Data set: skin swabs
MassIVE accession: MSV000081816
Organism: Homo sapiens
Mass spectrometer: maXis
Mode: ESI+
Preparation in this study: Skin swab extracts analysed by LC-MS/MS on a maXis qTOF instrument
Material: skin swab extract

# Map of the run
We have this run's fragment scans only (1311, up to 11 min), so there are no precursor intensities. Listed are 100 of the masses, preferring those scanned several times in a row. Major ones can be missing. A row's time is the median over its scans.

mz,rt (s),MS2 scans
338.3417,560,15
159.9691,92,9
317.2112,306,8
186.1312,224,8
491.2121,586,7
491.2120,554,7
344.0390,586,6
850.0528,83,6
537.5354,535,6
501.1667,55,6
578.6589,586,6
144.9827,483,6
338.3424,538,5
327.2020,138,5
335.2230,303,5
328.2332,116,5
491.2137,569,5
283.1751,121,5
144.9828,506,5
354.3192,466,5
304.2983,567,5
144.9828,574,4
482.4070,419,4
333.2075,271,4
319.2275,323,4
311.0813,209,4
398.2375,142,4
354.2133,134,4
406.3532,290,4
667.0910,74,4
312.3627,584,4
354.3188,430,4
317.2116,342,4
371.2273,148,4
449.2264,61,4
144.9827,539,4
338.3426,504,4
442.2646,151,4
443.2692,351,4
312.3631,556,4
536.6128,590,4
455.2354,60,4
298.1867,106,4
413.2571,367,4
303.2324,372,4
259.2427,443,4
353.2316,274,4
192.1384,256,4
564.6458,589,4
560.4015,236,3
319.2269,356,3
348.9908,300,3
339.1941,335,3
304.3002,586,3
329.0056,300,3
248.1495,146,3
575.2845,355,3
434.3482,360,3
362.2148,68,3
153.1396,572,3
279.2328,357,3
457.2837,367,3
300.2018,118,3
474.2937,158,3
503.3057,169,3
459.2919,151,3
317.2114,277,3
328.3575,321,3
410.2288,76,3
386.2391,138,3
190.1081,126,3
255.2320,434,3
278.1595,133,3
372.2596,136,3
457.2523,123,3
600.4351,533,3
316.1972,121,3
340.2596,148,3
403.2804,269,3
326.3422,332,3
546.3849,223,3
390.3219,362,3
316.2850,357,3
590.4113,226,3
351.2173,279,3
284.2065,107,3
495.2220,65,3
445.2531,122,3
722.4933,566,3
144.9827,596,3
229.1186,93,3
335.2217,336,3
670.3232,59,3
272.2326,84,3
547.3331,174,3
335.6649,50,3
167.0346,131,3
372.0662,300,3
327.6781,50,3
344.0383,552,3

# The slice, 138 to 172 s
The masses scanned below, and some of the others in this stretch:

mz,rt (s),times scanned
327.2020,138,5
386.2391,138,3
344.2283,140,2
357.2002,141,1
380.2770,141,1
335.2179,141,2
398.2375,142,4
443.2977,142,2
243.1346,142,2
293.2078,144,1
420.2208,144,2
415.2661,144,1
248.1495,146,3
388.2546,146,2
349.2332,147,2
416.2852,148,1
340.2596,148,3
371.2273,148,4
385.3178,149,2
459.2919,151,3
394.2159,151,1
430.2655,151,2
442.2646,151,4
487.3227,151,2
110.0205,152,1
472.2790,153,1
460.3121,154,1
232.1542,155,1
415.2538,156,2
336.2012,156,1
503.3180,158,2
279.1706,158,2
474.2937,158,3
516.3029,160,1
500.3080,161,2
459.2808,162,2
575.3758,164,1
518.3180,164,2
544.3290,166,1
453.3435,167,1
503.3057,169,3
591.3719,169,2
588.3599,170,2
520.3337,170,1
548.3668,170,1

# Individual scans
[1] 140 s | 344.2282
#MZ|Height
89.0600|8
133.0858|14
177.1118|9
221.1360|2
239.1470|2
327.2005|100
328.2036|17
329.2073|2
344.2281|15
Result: C14H30O8, seen as [M+NH4]+; assigned to heptaethylene glycol, OCCOCCOCCOCCOCCOCCOCCO.
Possible structures for C14H30O8 [M+NH4]+ (probability): heptaethylene glycol, OCCOCCOCCOCCOCCOCCOCCO 97%; not listed 3%
Assigned peaks: 344.2281 = precursor; 327.2005 = C14H31O8+ (loss of NH3); 177.1118 = C8H17O4+ (*CCOCCOCCOCCO); 133.0858 = C6H13O3+ (*CCOCCOCCO); 89.0600 = C4H9O2+ (*CCOCCO)

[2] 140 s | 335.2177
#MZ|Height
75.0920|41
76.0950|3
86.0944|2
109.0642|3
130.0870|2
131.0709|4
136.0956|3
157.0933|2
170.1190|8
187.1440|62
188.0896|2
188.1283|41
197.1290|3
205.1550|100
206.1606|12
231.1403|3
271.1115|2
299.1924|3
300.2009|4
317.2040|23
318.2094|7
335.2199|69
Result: Tentatively CC(C)(CO)C(O)C(=O)NCCCNC(=O)C(O)C(C)(C)CO (C15H30N2O6, [M+H]+).
Possible structures for C15H30N2O6 [M+H]+ (probability): CC(C)(CO)C(O)C(=O)NCCCNC(=O)C(O)C(C)(C)CO 68%; CC(C)(CO)CC(=O)NCC(O)CNC(=O)C(O)C(C)(C)CO 6%; not listed 26%
Assigned peaks: 335.2199 = precursor; 317.2040 = C15H29N2O5+ (loss of H2O); 205.1550 = C9H21N2O3+ (loss of C6H10O3); 188.1283 = C9H18NO3+ (loss of C6H13NO3); 187.1440 = C9H19N2O2+ (loss of C6H12O4); 170.1190 = C9H16NO2+ (loss of C6H15NO4); 75.0920 = C3H11N2+

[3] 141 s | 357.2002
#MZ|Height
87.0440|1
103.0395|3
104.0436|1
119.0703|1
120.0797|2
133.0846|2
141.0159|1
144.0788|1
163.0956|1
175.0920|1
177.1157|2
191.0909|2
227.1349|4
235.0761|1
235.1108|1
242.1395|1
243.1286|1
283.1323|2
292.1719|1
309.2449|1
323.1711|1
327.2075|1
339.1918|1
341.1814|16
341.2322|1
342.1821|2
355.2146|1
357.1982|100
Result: Elutes with scan 2, and together they fit one molecule, C15H30N2O6, as [M+H]+ there and [M+Na]+ here. Tentatively CC(C)(CO)C(O)C(=O)NCCCNC(=O)C(O)C(C)(C)CO (C15H30N2O6, [M+Na]+). This ion alone may not settle the call.
Assigned peaks: 357.1982 = precursor; 339.1918 = C15H28N2NaO5+ (loss of H2O); 292.1719 = C13H26NO6+ (loss of C2H4NNa); 243.1286 = C9H20N2NaO4+ (loss of C6H10O2); 242.1395 = C12H20NO4+; 227.1349 = C9H20N2NaO3+ (loss of C6H10O3); 191.0909 = C8H15O5+ (loss of C7H15N2NaO); 163.0956 = C7H15O4+ (loss of C8H15N2NaO2); 133.0846 = C6H13O3+; 119.0703 = C5H11O3+; 103.0395 = C4H7O3+; 87.0440 = C4H7O2+

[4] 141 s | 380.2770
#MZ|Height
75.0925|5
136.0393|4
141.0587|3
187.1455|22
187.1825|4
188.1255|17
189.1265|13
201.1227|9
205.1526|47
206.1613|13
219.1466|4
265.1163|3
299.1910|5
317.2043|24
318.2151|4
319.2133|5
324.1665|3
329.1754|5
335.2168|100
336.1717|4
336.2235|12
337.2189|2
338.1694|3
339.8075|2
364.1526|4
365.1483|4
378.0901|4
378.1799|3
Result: Neutral losses: C2H7N to 335.2168. Small ions: 75.0925 C3H11N2+.

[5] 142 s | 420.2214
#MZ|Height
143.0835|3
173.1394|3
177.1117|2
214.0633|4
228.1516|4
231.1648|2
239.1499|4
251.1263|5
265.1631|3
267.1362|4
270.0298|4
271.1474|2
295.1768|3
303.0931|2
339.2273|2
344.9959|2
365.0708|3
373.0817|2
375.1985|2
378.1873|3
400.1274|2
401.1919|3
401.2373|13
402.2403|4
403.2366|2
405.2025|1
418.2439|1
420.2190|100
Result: Tentative composition C17H35NNaO9+. This ion alone may not settle the call.

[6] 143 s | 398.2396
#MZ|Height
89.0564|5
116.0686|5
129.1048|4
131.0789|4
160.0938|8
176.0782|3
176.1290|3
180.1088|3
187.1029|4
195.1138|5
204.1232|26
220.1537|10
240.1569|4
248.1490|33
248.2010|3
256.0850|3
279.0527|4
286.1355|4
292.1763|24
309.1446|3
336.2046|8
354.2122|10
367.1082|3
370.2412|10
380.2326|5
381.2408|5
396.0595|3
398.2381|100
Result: Likely formula C17H35NO9 ([M+H]+, ion C17H36NO9+). A better scan would help confirm this.
Possible structures for C17H35NO9 [M+H]+ (probability): O=CN(CCOCCOCCOCCO)CCOCCOCCOCCO (in silico) 10%; not listed 90%
Assigned peaks: 398.2381 = precursor; 370.2412 = C16H36NO8+ (loss of CO); 354.2122 = C15H32NO8+ (loss of C2H4O); 336.2046 = C15H30NO7+ (loss of C2H6O2); 292.1763 = C13H26NO6+ (loss of C4H10O3); 248.2010 = C16H26NO+; 248.1490 = C11H22NO5+ (loss of C6H14O4); 220.1537 = C10H22NO4+ (loss of C7H14O5); 204.1232 = C9H18NO4+ (loss of C8H18O5); 176.1290 = C8H18NO3+; 116.0686 = C5H10NO2+

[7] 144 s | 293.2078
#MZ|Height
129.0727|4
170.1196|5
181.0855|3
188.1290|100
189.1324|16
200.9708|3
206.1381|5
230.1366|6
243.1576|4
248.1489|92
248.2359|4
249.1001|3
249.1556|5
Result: Ranked ion formulas (unconfirmed): C13H29N2O5+ 0.17. Neutral losses: C2H7N to 248.1489.

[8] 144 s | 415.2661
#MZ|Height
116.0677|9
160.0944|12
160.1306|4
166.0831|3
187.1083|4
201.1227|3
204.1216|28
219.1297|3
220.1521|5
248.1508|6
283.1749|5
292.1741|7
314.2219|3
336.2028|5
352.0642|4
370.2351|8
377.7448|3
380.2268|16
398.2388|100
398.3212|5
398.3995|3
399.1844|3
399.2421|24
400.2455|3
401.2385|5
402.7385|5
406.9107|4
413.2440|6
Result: Elutes with scan 6, and the two masses fit one molecule, C17H35NO9, as [M+H]+ there and [M+NH4]+ here. The ion is then C17H39N2O9+.
Possible structures for C17H35NO9 [M+NH4]+ (probability): O=CNCCOCCOCCOCCOCCOCCOCCOCCO (in silico) 6%; O=CN(CCOCCOCCOCCO)CCOCCOCCOCCO (in silico) 6%; not listed 88%
Assigned peaks: 398.2388 = C17H36NO9+ (loss of NH3); 380.2268 = C17H34NO8+ (loss of H2O + NH3); 336.2028 = C15H30NO7+; 283.1749 = C12H27O7+ (loss of C5H12N2O2); 220.1521 = C10H22NO4+ (loss of C7H17NO5); 204.1216 = C9H18NO4+

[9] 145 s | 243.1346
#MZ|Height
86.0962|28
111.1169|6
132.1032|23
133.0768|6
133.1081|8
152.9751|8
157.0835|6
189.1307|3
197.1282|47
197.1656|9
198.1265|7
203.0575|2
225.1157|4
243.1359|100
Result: Tentatively Pyroglutamylleucine, CC(C)CC(NC(=O)C1CCC(=O)N1)C(=O)O or a related isomer (C11H18N2O4, [M+H]+). Likely class: Carboxylic acids and derivatives.
Possible structures for C11H18N2O4 [M+H]+ (probability): Pyroglutamylleucine, CC(C)CC(NC(=O)C1CCC(=O)N1)C(=O)O 43%; PyroglutamylIsoleucine, CCC(C)C(NC(=O)C1CCC(=O)N1)C(=O)O 9%; not listed 48%
Assigned peaks: 243.1359 = precursor; 197.1282 = C10H17N2O2+ (loss of CH2O2); 133.0768 = C8H9N2+; 132.1032 = C6H14NO2+ (loss of C5H5NO2); 111.1169 = C8H15+ (loss of C3H4N2O4); 86.0962 = C5H12N+ (loss of C6H7NO4)

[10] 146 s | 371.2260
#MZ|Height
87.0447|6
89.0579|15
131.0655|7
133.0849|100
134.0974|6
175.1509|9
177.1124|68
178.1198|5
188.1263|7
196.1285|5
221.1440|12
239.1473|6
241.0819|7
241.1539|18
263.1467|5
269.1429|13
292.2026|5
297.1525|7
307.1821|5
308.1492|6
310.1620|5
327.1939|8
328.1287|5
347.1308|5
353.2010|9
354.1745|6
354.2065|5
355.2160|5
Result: Small ions: 89.0579 C4H9O2+, 87.0447 C4H7O2+.

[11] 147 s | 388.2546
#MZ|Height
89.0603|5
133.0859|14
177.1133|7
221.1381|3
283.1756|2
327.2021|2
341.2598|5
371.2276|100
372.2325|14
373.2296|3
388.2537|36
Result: [M+NH4]+ of C16H34O9, probably Octaethylene glycol, OCCOCCOCCOCCOCCOCCOCCOCCO. Likely class: Organooxygen compounds.
Possible structures for C16H34O9 [M+NH4]+ (probability): Octaethylene glycol, OCCOCCOCCOCCOCCOCCOCCOCCO 89%; not listed 11%
Assigned peaks: 388.2537 = precursor; 371.2276 = C16H35O9+ (loss of NH3); 177.1133 = C8H17O4+ (*CCOCCOCCOCCO); 133.0859 = C6H13O3+ (*CCOCCOCCO); 89.0603 = C4H9O2+ (*CCOCCO)

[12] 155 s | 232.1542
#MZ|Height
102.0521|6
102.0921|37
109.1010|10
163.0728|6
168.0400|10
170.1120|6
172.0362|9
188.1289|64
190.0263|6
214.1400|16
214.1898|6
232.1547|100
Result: Tentative composition C11H22NO4+.
Assigned peaks: 232.1547 = precursor; 188.1289 = C9H18NO3+ (loss of C2H4O); 109.1010 = C8H13+ (loss of C3H9NO4); 102.0921 = C5H12NO+ (loss of C6H10O3)

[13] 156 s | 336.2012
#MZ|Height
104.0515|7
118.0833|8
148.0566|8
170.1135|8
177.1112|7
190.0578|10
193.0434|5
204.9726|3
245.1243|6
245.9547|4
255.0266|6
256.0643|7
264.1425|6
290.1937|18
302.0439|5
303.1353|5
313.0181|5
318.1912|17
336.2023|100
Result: Neutral losses: H2O to 318.1912, CH2O2 to 290.1937.

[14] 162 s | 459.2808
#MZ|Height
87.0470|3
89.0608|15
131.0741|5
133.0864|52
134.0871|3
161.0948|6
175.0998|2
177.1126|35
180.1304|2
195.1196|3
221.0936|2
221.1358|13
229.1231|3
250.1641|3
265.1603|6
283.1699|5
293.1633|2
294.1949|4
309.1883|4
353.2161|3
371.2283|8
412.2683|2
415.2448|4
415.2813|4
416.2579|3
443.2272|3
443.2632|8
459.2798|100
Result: C20H42O11, [M+H]+: decaethylene glycol or an isomer (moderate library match). OCCOCCOCCOCCOCCOCCOCCOCCOCCOCCO. Compound class: Organooxygen compounds.
Assigned peaks: 459.2798 = precursor; 371.2283 = C16H35O9+ (loss of C4H8O2); 353.2161 = C16H33O8+ (loss of C4H10O3); 309.1883 = C14H29O7+ (loss of C6H14O4); 221.1358 = C10H21O5+; 177.1126 = C8H17O4+; 133.0864 = C6H13O3+; 89.0608 = C4H9O2+

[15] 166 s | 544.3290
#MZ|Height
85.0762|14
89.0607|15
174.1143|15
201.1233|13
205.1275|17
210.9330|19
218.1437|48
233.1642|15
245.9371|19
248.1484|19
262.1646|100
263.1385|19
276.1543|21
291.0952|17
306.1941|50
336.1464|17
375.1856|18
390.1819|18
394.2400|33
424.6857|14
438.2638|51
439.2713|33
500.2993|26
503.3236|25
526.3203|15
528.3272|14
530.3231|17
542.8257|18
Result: Tentative composition C24H50NO12+. This ion alone may not settle the call.

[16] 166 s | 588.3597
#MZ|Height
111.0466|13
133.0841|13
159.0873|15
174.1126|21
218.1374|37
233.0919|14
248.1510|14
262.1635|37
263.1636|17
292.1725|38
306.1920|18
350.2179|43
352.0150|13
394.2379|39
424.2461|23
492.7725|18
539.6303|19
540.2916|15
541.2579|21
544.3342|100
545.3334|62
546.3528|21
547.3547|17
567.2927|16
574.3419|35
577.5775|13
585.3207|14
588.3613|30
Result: Tentative composition C26H54NO13+. This ion alone may not settle the call.
Assigned peaks: 588.3613 = precursor; 574.3419 = C25H52NO13+ (loss of CH2); 546.3528 = C24H52NO12+ (loss of C2H2O); 544.3342 = C24H50NO12+ (loss of C2H4O); 350.2179 = C16H32NO7+; 306.1920 = C14H28NO6+; 263.1636 = C16H23O3+; 262.1635 = C12H24NO5+; 248.1510 = C11H22NO5+; 218.1374 = C10H20NO4+; 174.1126 = C8H16NO3+; 133.0841 = C6H13O3+

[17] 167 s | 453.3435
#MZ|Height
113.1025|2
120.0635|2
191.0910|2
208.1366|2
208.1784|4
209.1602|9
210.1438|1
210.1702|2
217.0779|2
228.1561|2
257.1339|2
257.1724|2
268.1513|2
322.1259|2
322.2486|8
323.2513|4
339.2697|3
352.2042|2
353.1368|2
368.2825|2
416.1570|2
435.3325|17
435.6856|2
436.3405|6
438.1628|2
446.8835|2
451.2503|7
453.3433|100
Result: Tentatively O=C1CCCCCNC(=O)CCCCCNC(=O)CCCCCNC(=O)CCCCCN1 (C24H44N4O4, [M+H]+). A better scan would help confirm this.
Possible structures for C24H44N4O4 [M+H]+ (probability): O=C1CCCCCNC(=O)CCCCCNC(=O)CCCCCNC(=O)CCCCCN1 60%; not listed 40%
Assigned peaks: 453.3433 = precursor; 435.3325 = C24H43N4O3+ (loss of H2O); 322.2486 = C18H32N3O2+ (loss of C6H13NO2); 268.1513 = C14H22NO4+ (loss of C10H23N3); 257.1724 = C14H25O4+ (loss of C10H20N4); 210.1438 = C7H20N3O4+; 209.1602 = C7H21N4O3+; 208.1784 = C12H22N3+; 191.0910 = C9H11N4O+

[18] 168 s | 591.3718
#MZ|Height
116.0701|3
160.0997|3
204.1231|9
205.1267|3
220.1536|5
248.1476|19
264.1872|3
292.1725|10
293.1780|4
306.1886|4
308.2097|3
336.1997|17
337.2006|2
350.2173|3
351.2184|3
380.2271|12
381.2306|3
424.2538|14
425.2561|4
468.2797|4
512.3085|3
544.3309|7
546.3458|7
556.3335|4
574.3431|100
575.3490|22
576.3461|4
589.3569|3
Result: Ranked ion formulas (unconfirmed): C31H51N4O7+ 0.17; C29H52N4NaO7+ 0.08. Neutral losses: NH3 to 574.3431.

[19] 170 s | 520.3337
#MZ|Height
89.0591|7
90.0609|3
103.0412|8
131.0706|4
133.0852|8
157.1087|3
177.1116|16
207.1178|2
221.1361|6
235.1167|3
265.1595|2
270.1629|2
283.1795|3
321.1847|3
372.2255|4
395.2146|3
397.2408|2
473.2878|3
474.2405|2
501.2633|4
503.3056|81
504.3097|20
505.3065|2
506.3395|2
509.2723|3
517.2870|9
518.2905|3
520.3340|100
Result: [M+NH4]+ of C22H46O12, probably undecaethylene glycol, OCCOCCOCCOCCOCCOCCOCCOCCOCCOCCOCCO.
Possible structures for C22H46O12 [M+NH4]+ (probability): undecaethylene glycol, OCCOCCOCCOCCOCCOCCOCCOCCOCCOCCOCCO 81%; not listed 19%
Assigned peaks: 520.3340 = precursor; 503.3056 = C22H47O12+ (loss of NH3); 372.2255 = C15H34NO9+ (loss of C7H16O3); 221.1361 = C10H21O5+ (*CCOCCOCCOCCOCCO); 177.1116 = C8H17O4+ (*CCOCCOCCOCCO); 133.0852 = C6H13O3+ (*CCOCCOCCO); 131.0706 = C6H11O3+; 89.0591 = C4H9O2+ (*CCOCCO)

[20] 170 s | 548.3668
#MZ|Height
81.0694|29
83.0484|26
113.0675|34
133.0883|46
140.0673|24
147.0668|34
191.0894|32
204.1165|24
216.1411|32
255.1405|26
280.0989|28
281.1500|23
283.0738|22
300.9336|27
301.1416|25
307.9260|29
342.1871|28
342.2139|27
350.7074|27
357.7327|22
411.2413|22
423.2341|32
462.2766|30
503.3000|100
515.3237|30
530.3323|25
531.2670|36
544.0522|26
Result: Tentative composition C24H54NO12+. A better scan would help confirm this.
Assigned peaks: 503.3000 = C22H47O12+ (loss of C2H7N); 342.2139 = C14H32NO8+; 301.1416 = C18H21O4+; 281.1500 = C19H21O2+; 191.0894 = C8H15O5+; 147.0668 = C6H11O4+; 83.0484 = C5H7O+; 81.0694 = C6H9+

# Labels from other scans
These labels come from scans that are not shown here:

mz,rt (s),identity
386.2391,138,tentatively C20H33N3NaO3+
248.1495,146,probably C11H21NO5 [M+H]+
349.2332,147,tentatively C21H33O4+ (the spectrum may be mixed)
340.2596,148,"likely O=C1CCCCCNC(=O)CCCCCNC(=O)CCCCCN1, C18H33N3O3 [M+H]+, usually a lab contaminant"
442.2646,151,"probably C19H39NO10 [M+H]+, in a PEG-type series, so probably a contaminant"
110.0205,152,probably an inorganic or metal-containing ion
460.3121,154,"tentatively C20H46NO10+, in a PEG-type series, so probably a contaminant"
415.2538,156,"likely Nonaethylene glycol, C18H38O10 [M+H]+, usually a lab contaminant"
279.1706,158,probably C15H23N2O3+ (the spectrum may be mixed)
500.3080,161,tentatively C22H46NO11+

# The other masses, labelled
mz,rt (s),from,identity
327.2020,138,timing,"probably [M+H]+ of the molecule that gives 344.2283 (heptaethylene glycol), usually a lab contaminant"
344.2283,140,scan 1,"heptaethylene glycol, C14H30O8 [M+NH4]+, usually a lab contaminant"
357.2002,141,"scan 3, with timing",probably [M+Na]+ of the molecule that gives 335.2179 (tentatively CC(C)(CO)C(O)C(=O)NCCCNC(=O)C(O)C(C)(C)CO)
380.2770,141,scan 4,unknown
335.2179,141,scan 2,"tentatively CC(C)(CO)C(O)C(=O)NCCCNC(=O)C(O)C(C)(C)CO, C15H30N2O6 [M+H]+"
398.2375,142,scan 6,"probably C17H35NO9 [M+H]+, in a PEG-type series, so probably a contaminant"
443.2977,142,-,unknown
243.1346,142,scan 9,"tentatively Pyroglutamylleucine or an isomer, C11H18N2O4 [M+H]+"
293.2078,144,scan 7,unknown
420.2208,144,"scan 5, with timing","probably [M+Na]+ of the molecule that gives 398.2375 (C17H35NO9), in a PEG-type series, so probably a contaminant"
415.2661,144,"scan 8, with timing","probably [M+NH4]+ of the molecule that gives 398.2375 (C17H35NO9), in a PEG-type series, so probably a contaminant"
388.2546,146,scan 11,"likely Octaethylene glycol, C16H34O9 [M+NH4]+, usually a lab contaminant"
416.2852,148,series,"probably an ethoxylated polymer, in a series with steps of C2H4O"
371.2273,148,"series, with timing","probably [M+H]+ of the molecule that gives 388.2546 (likely Octaethylene glycol), usually a lab contaminant"
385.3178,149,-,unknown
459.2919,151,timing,"probably [M+NH4]+ of the molecule that gives 442.2646 (C19H39NO10), in a PEG-type series, so probably a contaminant"
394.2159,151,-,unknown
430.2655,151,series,"probably an ethoxylated polymer, in a series with steps of C2H4O"
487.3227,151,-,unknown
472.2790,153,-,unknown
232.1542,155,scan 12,tentatively C11H22NO4+
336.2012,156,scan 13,unknown
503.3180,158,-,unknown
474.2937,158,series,"probably an ethoxylated polymer, in a series with steps of C2H4O"
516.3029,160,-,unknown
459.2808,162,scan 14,"tentatively decaethylene glycol or an isomer, C20H42O11 [M+H]+, usually a lab contaminant"
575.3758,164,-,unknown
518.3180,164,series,"probably an ethoxylated polymer, in a series with steps of C2H4O"
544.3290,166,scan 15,tentatively C24H50NO12+
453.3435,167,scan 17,"tentatively O=C1CCCCCNC(=O)CCCCCNC(=O)CCCCCNC(=O)CCCCCN1, C24H44N4O4 [M+H]+, usually a lab contaminant"
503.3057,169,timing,"probably [M+H]+ of the molecule that gives 520.3337 (likely undecaethylene glycol), usually a lab contaminant"
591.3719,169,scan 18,unknown
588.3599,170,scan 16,tentatively C26H54NO13+
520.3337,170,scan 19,"likely undecaethylene glycol, C22H46O12 [M+NH4]+, usually a lab contaminant"
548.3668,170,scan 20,"tentatively C24H54NO12+, in a PEG-type series, so probably a contaminant"

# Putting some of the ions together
- At 140 s, 2 masses probably come from one molecule, heptaethylene glycol (C14H30O8), usually a lab contaminant: 344.2283 [M+NH4]+ and 327.2020 [M+H]+.
- At 141 s, 2 masses probably come from one molecule, tentatively CC(C)(CO)C(O)C(=O)NCCCNC(=O)C(O)C(C)(C)CO (C15H30N2O6): 335.2179 [M+H]+ and 357.2002 [M+Na]+.
- At 142 s, 3 masses probably come from one molecule, C17H35NO9, in a PEG-type series, so probably a contaminant: 398.2375 [M+H]+, 420.2208 [M+Na]+ and 415.2661 [M+NH4]+.
- At 146 s, 2 masses probably come from one molecule, likely Octaethylene glycol (C16H34O9), usually a lab contaminant: 388.2546 [M+NH4]+ and 371.2273 [M+H]+.
- At 151 s, 2 masses probably come from one molecule, C19H39NO10, in a PEG-type series, so probably a contaminant: 442.2646 [M+H]+ and 459.2919 [M+NH4]+.
- At 170 s, 2 masses probably come from one molecule, likely undecaethylene glycol (C22H46O12), usually a lab contaminant: 520.3337 [M+NH4]+ and 503.3057 [M+H]+.